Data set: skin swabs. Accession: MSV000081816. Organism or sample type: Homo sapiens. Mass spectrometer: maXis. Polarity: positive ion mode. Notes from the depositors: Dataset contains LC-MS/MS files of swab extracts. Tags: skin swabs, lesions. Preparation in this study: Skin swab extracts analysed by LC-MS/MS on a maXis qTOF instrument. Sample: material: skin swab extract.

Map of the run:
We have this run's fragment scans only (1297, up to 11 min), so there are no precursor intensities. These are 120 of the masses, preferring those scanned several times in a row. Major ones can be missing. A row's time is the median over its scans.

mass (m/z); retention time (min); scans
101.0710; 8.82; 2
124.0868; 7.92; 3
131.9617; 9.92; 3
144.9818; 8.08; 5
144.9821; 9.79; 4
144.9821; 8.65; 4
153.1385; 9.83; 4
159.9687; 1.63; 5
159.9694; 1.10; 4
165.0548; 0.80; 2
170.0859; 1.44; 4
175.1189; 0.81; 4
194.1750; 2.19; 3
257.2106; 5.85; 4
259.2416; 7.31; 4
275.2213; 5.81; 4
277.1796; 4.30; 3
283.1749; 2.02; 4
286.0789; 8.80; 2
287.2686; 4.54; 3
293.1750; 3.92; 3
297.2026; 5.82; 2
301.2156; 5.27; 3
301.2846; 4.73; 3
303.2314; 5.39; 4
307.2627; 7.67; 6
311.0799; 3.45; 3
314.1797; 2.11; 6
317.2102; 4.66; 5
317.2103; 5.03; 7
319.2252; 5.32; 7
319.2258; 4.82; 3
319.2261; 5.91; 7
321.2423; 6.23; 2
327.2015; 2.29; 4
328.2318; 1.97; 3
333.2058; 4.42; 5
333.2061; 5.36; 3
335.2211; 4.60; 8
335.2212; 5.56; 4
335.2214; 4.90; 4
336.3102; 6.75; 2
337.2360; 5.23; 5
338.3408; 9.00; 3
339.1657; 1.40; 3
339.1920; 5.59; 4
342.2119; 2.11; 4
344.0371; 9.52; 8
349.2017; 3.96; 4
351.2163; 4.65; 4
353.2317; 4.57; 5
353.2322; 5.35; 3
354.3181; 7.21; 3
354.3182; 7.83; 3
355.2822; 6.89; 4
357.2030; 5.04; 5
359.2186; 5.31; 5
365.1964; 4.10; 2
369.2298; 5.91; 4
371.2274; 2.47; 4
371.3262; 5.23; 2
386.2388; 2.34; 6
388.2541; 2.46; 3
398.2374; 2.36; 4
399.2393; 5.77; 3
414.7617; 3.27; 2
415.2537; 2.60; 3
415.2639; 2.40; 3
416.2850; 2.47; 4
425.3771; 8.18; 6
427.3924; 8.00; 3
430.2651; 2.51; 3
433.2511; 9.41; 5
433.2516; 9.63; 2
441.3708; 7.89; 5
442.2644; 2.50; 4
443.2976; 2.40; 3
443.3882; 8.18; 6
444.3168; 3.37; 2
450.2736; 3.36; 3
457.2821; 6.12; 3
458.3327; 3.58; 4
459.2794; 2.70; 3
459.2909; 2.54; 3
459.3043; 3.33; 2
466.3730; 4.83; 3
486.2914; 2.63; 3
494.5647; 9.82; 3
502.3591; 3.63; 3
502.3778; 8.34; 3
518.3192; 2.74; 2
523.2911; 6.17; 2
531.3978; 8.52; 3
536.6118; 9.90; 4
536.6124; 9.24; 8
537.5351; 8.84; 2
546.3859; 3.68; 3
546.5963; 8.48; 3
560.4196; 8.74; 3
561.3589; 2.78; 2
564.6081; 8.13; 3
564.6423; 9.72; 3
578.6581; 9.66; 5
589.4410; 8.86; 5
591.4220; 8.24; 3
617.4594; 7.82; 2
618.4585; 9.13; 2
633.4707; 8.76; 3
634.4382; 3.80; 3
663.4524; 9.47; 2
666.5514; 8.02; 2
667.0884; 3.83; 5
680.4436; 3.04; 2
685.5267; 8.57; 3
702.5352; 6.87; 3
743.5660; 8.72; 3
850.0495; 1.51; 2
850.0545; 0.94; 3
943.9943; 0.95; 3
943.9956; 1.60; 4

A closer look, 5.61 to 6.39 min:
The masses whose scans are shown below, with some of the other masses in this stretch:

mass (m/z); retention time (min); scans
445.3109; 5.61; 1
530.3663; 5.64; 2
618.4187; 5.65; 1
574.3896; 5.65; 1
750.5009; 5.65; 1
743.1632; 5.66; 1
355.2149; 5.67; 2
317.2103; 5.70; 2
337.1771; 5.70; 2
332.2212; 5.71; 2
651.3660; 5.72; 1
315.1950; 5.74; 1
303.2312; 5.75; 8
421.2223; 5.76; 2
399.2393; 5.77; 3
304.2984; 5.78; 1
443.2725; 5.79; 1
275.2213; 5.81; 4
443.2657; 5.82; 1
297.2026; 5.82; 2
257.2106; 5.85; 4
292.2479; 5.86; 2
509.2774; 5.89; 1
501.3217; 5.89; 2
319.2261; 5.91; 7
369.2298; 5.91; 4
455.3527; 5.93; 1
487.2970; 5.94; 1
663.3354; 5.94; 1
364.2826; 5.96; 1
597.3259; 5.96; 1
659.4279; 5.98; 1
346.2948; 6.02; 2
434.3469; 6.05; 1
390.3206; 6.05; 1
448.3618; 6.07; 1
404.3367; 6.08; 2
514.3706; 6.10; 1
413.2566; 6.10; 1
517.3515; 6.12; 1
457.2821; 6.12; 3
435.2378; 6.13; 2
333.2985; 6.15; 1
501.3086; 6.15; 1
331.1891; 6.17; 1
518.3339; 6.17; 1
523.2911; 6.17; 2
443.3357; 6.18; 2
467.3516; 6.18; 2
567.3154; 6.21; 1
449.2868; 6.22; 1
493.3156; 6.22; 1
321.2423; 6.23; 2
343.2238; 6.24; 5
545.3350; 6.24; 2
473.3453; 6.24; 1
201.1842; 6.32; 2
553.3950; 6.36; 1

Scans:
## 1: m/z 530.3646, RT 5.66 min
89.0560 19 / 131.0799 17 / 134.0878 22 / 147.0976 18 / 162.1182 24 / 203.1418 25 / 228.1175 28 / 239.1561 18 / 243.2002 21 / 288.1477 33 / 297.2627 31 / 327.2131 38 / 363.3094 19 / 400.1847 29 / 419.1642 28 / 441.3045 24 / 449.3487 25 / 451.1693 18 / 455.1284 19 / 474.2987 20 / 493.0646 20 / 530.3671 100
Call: Neutral losses: C4H8 to 474.2987. By mass alone: 131.0799 C5H11N2O2+. No confident formula. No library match.

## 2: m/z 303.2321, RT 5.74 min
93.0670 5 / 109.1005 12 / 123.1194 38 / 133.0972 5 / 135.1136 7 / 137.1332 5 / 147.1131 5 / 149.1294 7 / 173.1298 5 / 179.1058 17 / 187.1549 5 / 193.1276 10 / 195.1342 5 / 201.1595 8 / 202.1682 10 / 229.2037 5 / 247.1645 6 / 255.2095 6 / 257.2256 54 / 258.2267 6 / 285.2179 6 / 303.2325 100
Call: Composition C20H31O2+; not identified further. Likely class: Prenol lipids.
Fragment ions:
109.1005 C8H13+ (C12H18O2 lost)
137.1332 C10H17+ (C10H14O2 lost)
179.1058 C11H15O2+ (C9H16 lost)
255.2095 C19H27+ (CH4O2 lost)
257.2256 C19H29+ (CH2O2 lost)
285.2179 C20H29O+ (H2O lost)
303.2325 precursor

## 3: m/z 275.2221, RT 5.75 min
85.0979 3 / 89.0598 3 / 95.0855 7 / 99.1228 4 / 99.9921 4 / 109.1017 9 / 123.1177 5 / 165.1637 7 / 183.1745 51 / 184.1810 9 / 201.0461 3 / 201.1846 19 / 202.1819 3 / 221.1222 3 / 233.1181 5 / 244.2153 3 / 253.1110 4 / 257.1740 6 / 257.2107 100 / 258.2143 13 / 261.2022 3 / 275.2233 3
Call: [M+H]+ of MG 12:0, C15H30O4.
Fragment ions:
95.0855 C7H11+
109.1017 C8H13+
123.1177 C9H15+
165.1637 C12H21+
183.1745 C12H23O+ (C3H8O3 lost)
201.1846 C12H25O2+ (C3H6O2 lost)
257.2107 C15H29O3+ (H2O lost)
275.2233 precursor

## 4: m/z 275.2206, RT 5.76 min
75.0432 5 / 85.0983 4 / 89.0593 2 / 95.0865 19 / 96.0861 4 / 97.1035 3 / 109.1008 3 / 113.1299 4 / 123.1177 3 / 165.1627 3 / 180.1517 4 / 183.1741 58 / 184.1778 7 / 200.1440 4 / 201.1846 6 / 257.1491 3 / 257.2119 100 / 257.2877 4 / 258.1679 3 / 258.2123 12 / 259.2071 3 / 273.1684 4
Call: [M+H]+ of MG 12:0, C15H30O4.
Fragment ions:
75.0432 C3H7O2+
95.0865 C7H11+
183.1741 C12H23O+ (C3H8O3 lost)
201.1846 C12H25O2+ (C3H6O2 lost)
257.2119 C15H29O3+ (H2O lost)

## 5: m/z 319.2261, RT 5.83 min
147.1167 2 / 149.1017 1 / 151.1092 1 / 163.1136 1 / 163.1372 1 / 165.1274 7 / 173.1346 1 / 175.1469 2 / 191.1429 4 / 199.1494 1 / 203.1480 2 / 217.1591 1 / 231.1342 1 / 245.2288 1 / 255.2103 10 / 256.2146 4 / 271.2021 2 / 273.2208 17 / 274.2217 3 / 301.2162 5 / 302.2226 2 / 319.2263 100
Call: Composition C20H31O3+; not identified further.
Fragment ions:
147.1167 C11H15+ (C9H16O3 lost)
165.1274 C11H17O+ (C9H14O2 lost)
175.1469 C13H19+ (C7H12O3 lost)
191.1429 C13H19O+ (C7H12O2 lost)
199.1494 C15H19+ (C5H12O3 lost)
217.1591 C15H21O+ (C5H10O2 lost)
245.2288 C18H29+ (C2H2O3 lost)
255.2103 C19H27+ (CH2O2 + H2O lost)
271.2021 C19H27O+ (CH4O2 lost)
273.2208 C19H29O+ (CH2O2 lost)
301.2162 C20H29O2+ (H2O lost)
319.2263 precursor

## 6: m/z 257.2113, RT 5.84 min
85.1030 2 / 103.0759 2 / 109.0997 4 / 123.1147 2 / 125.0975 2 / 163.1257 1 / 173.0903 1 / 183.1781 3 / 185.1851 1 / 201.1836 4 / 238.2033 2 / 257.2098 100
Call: Tentative composition C15H29O3+. Another ion of the same compound would help confirm this.

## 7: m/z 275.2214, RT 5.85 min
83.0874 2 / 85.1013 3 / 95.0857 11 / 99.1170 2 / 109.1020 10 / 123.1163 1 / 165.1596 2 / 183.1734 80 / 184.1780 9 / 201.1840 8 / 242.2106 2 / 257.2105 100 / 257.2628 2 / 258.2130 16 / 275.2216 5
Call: Composition C15H31O4+; not identified further. Likely class: Glycerolipids.
Fragment ions:
95.0857 C7H11+
109.1020 C8H13+
183.1734 C12H23O+ (C3H8O3 lost)
201.1840 C12H25O2+ (C3H6O2 lost)
257.2105 C15H29O3+ (H2O lost)
275.2216 precursor

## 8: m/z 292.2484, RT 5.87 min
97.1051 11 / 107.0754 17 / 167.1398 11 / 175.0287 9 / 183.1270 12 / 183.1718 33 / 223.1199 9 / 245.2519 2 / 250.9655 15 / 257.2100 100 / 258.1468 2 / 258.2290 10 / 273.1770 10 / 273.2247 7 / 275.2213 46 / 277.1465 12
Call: Appears at about the same time as scan 3, and together they fit one molecule, C15H30O4, as [M+H]+ there and [M+NH4]+ here. From this scan alone: Neutral losses: NH3 to 275.2213, H2O + NH3 to 257.2100. No confident formula. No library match.

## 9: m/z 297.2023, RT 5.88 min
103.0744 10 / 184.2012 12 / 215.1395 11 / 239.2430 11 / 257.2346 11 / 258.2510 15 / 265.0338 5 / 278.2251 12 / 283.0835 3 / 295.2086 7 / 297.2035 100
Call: Comes out with scan 3, and together they fit one molecule, C15H30O4, as [M+H]+ there and [M+Na]+ here. That would make the ion C15H30NaO4+.

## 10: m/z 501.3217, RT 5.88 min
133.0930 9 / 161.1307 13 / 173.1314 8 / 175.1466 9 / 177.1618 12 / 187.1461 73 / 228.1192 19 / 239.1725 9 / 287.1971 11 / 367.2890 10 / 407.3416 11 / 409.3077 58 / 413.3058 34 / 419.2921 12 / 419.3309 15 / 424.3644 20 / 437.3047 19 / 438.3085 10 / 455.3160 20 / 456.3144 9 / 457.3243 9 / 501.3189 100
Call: Tentative composition C30H45O6+.
Fragment ions:
161.1307 C12H17+
173.1314 C13H17+
175.1466 C13H19+
177.1618 C13H21+
187.1461 C14H19+
287.1971 C19H27O2+
409.3077 C28H41O2+ (C2H4O4 lost)
413.3058 C27H41O3+ (C3H4O3 lost)
419.2921 C29H39O2+
437.3047 C29H41O3+ (CH2O2 + H2O lost)
455.3160 C29H43O4+ (CH2O2 lost)
501.3189 precursor

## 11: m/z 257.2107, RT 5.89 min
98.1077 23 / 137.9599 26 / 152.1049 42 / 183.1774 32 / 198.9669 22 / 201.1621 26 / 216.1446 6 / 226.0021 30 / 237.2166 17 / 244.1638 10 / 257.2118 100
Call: Tentative composition C15H29O3+. Another ion of the same compound would help confirm this. Some main peaks are unassigned, so the spectrum may be mixed.

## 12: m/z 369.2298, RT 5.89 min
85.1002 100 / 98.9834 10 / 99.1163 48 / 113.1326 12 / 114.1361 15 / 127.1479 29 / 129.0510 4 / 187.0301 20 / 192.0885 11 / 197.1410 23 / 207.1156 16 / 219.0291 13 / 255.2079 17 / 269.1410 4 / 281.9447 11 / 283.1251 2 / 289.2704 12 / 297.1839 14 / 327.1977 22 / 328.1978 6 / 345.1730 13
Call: Likely formula C17H36O6S ([M+H]+, ion C17H37O6S+). Likely class: Organic sulfuric acids and derivatives. A better scan would help confirm this.
Fragment ions:
85.1002 C6H13+
99.1163 C7H15+
113.1326 C8H17+
127.1479 C9H19+
269.1410 C11H25O5S+ (C6H12O lost)
289.2704 C17H37O3+ (SO3 lost)
Possible structures for C17H36O6S [M+H]+ (probability):
2-(2-tridecoxyethoxy)ethyl hydrogen sulfate, CCCCCCCCCCCCCOCCOCCOS(=O)(=O)O, p=22%
2-(2-tridecan-2-yloxyethoxy)ethyl hydrogen sulfate, CCCCCCCCCCCC(C)OCCOCCOS(=O)(=O)O, p=5%
not listed, p=73%

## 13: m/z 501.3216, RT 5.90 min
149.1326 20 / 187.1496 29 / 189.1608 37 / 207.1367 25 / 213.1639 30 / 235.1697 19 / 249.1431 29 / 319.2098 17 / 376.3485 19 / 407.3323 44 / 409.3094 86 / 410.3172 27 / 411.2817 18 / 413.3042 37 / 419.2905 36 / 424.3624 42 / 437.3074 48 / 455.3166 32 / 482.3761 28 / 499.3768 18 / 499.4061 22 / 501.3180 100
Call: Composition C30H45O6+; not identified further.
Fragment ions:
149.1326 C11H17+
187.1496 C14H19+
207.1367 C13H19O2+
213.1639 C16H21+
235.1697 C15H23O2+
319.2098 C16H31O6+ (C14H14 lost)
409.3094 C28H41O2+ (C2H4O4 lost)
413.3042 C27H41O3+ (C3H4O3 lost)
419.2905 C29H39O2+
437.3074 C29H41O3+ (CH2O2 + H2O lost)
455.3166 C29H43O4+ (CH2O2 lost)
501.3180 precursor

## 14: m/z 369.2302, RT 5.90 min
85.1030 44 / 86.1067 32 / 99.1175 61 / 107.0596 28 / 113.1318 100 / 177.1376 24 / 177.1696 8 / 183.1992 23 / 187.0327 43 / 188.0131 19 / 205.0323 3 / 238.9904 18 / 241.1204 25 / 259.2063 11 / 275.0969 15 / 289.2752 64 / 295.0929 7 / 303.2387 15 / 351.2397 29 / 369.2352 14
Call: Composition C17H37O6S+; not identified further. A better scan would help confirm this.

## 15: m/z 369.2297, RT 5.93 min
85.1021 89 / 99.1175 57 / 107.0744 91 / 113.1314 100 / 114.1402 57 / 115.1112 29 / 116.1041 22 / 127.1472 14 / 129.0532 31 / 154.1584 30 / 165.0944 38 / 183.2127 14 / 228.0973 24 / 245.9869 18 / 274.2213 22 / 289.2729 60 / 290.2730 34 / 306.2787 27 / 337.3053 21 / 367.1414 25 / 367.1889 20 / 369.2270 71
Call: Likely formula C17H36O6S ([M+H]+, ion C17H37O6S+). Likely class: Organic sulfuric acids and derivatives. A better scan would help confirm this.
Fragment ions:
85.1021 C6H13+
99.1175 C7H15+
113.1314 C8H17+
115.1112 C7H15O+
127.1472 C9H19+
129.0532 C6H9O3+
165.0944 C7H17O2S+
289.2729 C17H37O3+ (SO3 lost)
369.2270 precursor
Possible structures for C17H36O6S [M+H]+ (probability):
2-(2-tridecoxyethoxy)ethyl hydrogen sulfate, CCCCCCCCCCCCCOCCOCCOS(=O)(=O)O, p=22%
2-(2-tridecan-2-yloxyethoxy)ethyl hydrogen sulfate, CCCCCCCCCCCC(C)OCCOCCOS(=O)(=O)O, p=5%
not listed, p=73%

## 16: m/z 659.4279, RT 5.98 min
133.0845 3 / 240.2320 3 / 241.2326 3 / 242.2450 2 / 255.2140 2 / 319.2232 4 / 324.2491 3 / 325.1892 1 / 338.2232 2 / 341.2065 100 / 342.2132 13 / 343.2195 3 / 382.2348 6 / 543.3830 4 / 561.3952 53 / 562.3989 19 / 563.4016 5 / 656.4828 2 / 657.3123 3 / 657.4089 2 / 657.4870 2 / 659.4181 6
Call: Composition C40H60NaO6+; not identified further.
Fragment ions:
341.2065 C20H30NaO3+

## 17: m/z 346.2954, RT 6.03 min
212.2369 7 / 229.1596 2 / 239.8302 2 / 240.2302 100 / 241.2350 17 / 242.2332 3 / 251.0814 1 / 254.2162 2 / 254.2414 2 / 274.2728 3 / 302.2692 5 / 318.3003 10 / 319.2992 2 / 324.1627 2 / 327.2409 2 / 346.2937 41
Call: Likely formula C19H39NO4 ([M+H]+, ion C19H40NO4+).
Fragment ions:
212.2369 C14H30N+ (C5H10O4 lost)
240.2302 C15H30NO+ (C4H10O3 lost)
302.2692 C17H36NO3+ (C2H4O lost)
318.3003 C18H40NO3+ (CO lost)
346.2937 precursor
Possible structures for C19H39NO4 [M+H]+ (probability):
CCCCCCCCCCCCN(C=O)CCOCCOCCO (in silico), p=15%
not listed, p=85%

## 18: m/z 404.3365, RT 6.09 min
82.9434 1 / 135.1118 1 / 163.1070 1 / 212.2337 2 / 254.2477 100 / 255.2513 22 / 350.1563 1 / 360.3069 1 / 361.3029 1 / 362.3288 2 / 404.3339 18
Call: Likely formula C22H45NO5 ([M+H]+, ion C22H46NO5+).
Fragment ions:
254.2477 C16H32NO+ (C6H14O4 lost)
404.3339 precursor
Possible structures for C22H45NO5 [M+H]+ (probability):
CCCCCCCCCCCCCC(=O)NCCOCCOCCOCCO (in silico), p=21%
not listed, p=79%

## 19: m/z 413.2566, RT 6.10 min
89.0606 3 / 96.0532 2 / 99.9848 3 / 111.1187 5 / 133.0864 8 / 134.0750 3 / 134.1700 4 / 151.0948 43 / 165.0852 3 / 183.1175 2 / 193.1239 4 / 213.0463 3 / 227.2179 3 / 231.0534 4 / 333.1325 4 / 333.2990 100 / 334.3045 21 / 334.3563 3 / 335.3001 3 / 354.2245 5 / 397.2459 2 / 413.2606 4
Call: [M+H]+ of C19H40O7S; a weak lead is 2-[2-(2-tridecoxyethoxy)ethoxy]ethyl hydrogen sulfate, CCCCCCCCCCCCCOCCOCCOCCOS(=O)(=O)O or something close to it. Likely class: Organic sulfuric acids and derivatives.
Fragment ions:
133.0864 C6H13O3+
151.0948 C6H15O4+
333.2990 C19H41O4+ (SO3 lost)
413.2606 precursor

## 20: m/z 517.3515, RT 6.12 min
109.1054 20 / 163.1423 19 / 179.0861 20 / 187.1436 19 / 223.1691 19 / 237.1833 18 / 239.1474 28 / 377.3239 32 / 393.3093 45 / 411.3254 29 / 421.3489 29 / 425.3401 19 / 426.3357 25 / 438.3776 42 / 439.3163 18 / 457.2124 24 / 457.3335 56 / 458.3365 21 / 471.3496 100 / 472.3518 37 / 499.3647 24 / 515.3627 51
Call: Composition C31H49O6+; not identified further.
Fragment ions:
179.0861 C14H11+
223.1691 C14H23O2+
237.1833 C15H25O2+
239.1474 C10H23O6+
411.3254 C28H43O2+ (C3H6O4 lost)
421.3489 C30H45O+ (CH4O5 lost)
425.3401 C29H45O2+ (C2H4O4 lost)
439.3163 C29H43O3+ (C2H6O3 lost)
457.3335 C29H45O4+ (C2H4O2 lost)
471.3496 C30H47O4+ (CH2O2 lost)

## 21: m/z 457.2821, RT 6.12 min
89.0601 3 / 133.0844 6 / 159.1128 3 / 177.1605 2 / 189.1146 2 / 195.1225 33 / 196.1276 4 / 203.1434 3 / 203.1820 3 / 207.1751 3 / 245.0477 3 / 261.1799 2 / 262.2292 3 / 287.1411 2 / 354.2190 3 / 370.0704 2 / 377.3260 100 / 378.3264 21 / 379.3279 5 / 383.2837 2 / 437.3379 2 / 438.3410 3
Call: [M+H]+ of C21H44O8S; a weak lead is CCCCCCCCCCCCCOCCOCCOCCOCCOS(=O)(=O)O or something close to it. Likely class: Organic sulfuric acids and derivatives.
Fragment ions:
133.0844 C6H13O3+
195.1225 C8H19O5+
377.3260 C21H45O5+ (SO3 lost)

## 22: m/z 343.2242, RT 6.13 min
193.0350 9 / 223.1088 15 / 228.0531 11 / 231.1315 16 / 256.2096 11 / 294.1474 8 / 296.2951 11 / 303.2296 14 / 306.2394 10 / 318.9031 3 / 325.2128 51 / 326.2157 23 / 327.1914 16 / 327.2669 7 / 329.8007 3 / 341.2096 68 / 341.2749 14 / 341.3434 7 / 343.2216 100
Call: Tentative composition C20H32NaO3+. A better scan would help confirm this.

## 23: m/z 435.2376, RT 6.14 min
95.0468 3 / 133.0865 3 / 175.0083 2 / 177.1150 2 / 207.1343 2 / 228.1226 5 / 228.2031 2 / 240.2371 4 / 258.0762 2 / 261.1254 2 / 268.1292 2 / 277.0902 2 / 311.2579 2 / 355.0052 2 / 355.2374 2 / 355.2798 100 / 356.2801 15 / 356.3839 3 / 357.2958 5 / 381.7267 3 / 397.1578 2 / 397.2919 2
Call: Comes out with scan 19, and the two masses fit one molecule, C19H40O7S, as [M+H]+ there and [M+Na]+ here. [M+Na]+ of C19H40O7S; a weak lead is 2-[2-(2-tridecoxyethoxy)ethoxy]ethyl hydrogen sulfate, CCCCCCCCCCCCCOCCOCCOCCOS(=O)(=O)O or something close to it. A better scan would help confirm this.
Fragment ions:
355.2798 C19H40NaO4+ (SO3 lost)

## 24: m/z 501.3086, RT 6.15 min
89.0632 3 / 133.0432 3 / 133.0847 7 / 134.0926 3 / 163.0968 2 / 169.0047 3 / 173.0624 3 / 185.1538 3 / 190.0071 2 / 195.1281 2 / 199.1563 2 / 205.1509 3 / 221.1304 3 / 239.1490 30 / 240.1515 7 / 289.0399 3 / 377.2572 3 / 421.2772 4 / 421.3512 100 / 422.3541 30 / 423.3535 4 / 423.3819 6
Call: [M+H]+ of C23H48O9S; a weak lead is CCCCCCCCCCCCCOCCOCCOCCOCCOCCOS(=O)(=O)O or something close to it. Likely class: Organic sulfuric acids and derivatives.
Fragment ions:
133.0847 C6H13O3+
239.1490 C10H23O6+
421.2772 C21H41O8+
421.3512 C23H49O6+ (SO3 lost)

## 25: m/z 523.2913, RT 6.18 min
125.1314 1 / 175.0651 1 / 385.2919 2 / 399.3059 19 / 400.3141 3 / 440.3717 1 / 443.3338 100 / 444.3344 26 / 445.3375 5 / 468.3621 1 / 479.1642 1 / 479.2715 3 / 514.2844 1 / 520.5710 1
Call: Appears at about the same time as scan 24, and together they fit one molecule, C23H48O9S, as [M+H]+ there and [M+Na]+ here. [M+Na]+ of C23H48O9S; a weak lead is CCCCCCCCCCCCCOCCOCCOCCOCCOCCOS(=O)(=O)O or something close to it. Likely class: Organic sulfuric acids and derivatives.
Fragment ions:
399.3059 C21H44NaO5+ (C2H4O4S lost)
443.3338 C23H48NaO6+ (SO3 lost)

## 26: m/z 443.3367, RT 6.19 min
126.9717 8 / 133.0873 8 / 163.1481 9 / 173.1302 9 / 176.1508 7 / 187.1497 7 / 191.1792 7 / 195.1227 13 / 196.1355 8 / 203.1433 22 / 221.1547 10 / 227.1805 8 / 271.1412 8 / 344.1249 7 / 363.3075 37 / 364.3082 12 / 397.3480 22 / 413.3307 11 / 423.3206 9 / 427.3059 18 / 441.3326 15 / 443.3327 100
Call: No confident formula. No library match.

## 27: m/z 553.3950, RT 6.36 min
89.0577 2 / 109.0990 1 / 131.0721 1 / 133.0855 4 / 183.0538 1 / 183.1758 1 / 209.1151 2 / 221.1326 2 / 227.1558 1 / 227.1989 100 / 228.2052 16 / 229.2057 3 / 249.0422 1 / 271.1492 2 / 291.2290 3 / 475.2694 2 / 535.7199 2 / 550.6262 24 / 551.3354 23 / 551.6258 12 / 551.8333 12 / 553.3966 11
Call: Likely formula C28H56O10 ([M+H]+, ion C28H57O10+). Likely class: Fatty Acyls.
Fragment ions:
133.0855 C6H13O3+
227.1989 C14H27O2+
553.3966 precursor
Possible structures for C28H56O10 [M+H]+ (probability):
CCCCCCCCCCCC(=O)OCCOCCOCCOCCOCCOCCOCCOCCO, p=50%
not listed, p=50%

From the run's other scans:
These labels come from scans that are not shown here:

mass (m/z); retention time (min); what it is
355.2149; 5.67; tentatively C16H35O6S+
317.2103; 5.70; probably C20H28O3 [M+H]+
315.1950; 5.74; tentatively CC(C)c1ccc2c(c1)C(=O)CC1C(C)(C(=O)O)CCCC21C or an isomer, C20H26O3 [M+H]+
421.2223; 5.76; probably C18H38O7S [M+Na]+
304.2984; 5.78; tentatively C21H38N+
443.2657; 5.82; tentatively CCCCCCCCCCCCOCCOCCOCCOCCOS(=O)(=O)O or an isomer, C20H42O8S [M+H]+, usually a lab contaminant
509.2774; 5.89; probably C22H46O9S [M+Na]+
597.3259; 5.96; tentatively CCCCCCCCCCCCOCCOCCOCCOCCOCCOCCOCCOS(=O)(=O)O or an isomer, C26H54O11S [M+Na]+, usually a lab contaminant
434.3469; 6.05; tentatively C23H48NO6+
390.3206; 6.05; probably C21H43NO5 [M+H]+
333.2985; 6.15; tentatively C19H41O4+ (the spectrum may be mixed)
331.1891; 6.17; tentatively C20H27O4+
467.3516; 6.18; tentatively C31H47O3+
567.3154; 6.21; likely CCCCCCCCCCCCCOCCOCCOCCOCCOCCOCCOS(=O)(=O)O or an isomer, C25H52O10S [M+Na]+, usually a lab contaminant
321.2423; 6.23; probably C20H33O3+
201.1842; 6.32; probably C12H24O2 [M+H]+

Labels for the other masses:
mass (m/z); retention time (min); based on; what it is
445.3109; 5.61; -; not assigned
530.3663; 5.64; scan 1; not assigned
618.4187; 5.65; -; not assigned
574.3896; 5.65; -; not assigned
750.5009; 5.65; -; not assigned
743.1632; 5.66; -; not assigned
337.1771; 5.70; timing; probably [M+Na]+ of the molecule that gives 315.1950 (tentatively CC(C)c1ccc2c(c1)C(=O)CC1C(C)(C(=O)O)CCCC21C or an isomer)
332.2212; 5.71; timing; probably [M+NH4]+ of the molecule that gives 315.1950 (tentatively CC(C)c1ccc2c(c1)C(=O)CC1C(C)(C(=O)O)CCCC21C or an isomer)
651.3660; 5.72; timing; probably [2M+Na]+ of the molecule that gives 315.1950 (tentatively CC(C)c1ccc2c(c1)C(=O)CC1C(C)(C(=O)O)CCCC21C or an isomer)
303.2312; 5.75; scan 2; C20H31O2+
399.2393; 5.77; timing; probably [M+H]+ of the molecule that gives 421.2223 (C18H38O7S)
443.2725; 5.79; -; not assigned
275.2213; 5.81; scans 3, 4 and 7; MG 12:0, C15H30O4 [M+H]+
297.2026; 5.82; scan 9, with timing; probably [M+Na]+ of the molecule that gives 275.2213 (MG 12:0)
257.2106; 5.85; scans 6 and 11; tentatively C15H29O3+
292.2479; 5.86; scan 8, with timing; probably [M+NH4]+ of the molecule that gives 275.2213 (MG 12:0)
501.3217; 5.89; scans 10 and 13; tentatively C30H45O6+
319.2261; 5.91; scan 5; C20H31O3+
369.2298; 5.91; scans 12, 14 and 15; probably C17H36O6S [M+H]+, in a PEG-type series, so probably a contaminant
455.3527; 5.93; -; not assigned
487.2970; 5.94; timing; probably [M+H]+ of the molecule that gives 509.2774 (C22H46O9S)
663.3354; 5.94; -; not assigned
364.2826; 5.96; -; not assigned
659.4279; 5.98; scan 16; C40H60NaO6+
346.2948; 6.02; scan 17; probably C19H39NO4 [M+H]+
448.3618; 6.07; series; likely an ethoxylated polymer, in a series with steps of C2H4O
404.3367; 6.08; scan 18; probably C22H45NO5 [M+H]+, in a PEG-type series, so probably a contaminant
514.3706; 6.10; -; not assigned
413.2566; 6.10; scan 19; tentatively 2-[2-(2-tridecoxyethoxy)ethoxy]ethyl hydrogen sulfate or an isomer, C19H40O7S [M+H]+, usually a lab contaminant
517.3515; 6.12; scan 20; C31H49O6+
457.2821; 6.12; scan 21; tentatively CCCCCCCCCCCCCOCCOCCOCCOCCOS(=O)(=O)O or an isomer, C21H44O8S [M+H]+, usually a lab contaminant
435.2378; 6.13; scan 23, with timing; probably [M+Na]+ of the molecule that gives 413.2566 (C19H40O7S), usually a lab contaminant
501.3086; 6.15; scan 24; tentatively CCCCCCCCCCCCCOCCOCCOCCOCCOCCOS(=O)(=O)O or an isomer, C23H48O9S [M+H]+, usually a lab contaminant
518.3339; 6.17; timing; probably [M+NH4]+ of the molecule that gives 501.3086 (tentatively CCCCCCCCCCCCCOCCOCCOCCOCCOCCOS(=O)(=O)O or an isomer), usually a lab contaminant
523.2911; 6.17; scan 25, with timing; probably [M+Na]+ of the molecule that gives 501.3086 (tentatively CCCCCCCCCCCCCOCCOCCOCCOCCOCCOS(=O)(=O)O or an isomer), usually a lab contaminant
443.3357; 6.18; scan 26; not assigned
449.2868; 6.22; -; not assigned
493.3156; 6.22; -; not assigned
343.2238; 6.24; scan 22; tentatively C20H32NaO3+
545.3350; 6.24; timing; probably [M+H]+ of the molecule that gives 567.3154 (likely CCCCCCCCCCCCCOCCOCCOCCOCCOCCOCCOS(=O)(=O)O or an isomer), usually a lab contaminant
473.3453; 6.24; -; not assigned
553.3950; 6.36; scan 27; probably C28H56O10 [M+H]+

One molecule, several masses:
- At 5.74 min, 4 masses probably come from one molecule, tentatively CC(C)c1ccc2c(c1)C(=O)CC1C(C)(C(=O)O)CCCC21C or an isomer (C20H26O3): 315.1950 [M+H]+, 337.1771 [M+Na]+, 332.2212 [M+NH4]+ and 651.3660 [2M+Na]+.
- At 5.76 min, 2 masses probably come from one molecule, C18H38O7S: 421.2223 [M+Na]+ and 399.2393 [M+H]+.
- At 5.81 min, 3 masses probably come from one molecule, MG 12:0 (C15H30O4): 275.2213 [M+H]+, 297.2026 [M+Na]+ and 292.2479 [M+NH4]+.
- At 5.89 min, 2 masses probably come from one molecule, C22H46O9S: 509.2774 [M+Na]+ and 487.2970 [M+H]+.
- At 6.10 min, 2 masses probably come from one molecule, tentatively 2-[2-(2-tridecoxyethoxy)ethoxy]ethyl hydrogen sulfate or an isomer (C19H40O7S), usually a lab contaminant: 413.2566 [M+H]+ and 435.2378 [M+Na]+.
- At 6.15 min, 3 masses probably come from one molecule, tentatively CCCCCCCCCCCCCOCCOCCOCCOCCOCCOS(=O)(=O)O or an isomer (C23H48O9S), usually a lab contaminant: 501.3086 [M+H]+, 523.2911 [M+Na]+ and 518.3339 [M+NH4]+.
- At 6.21 min, 2 masses probably come from one molecule, likely CCCCCCCCCCCCCOCCOCCOCCOCCOCCOCCOS(=O)(=O)O or an isomer (C25H52O10S), usually a lab contaminant: 567.3154 [M+Na]+ and 545.3350 [M+H]+.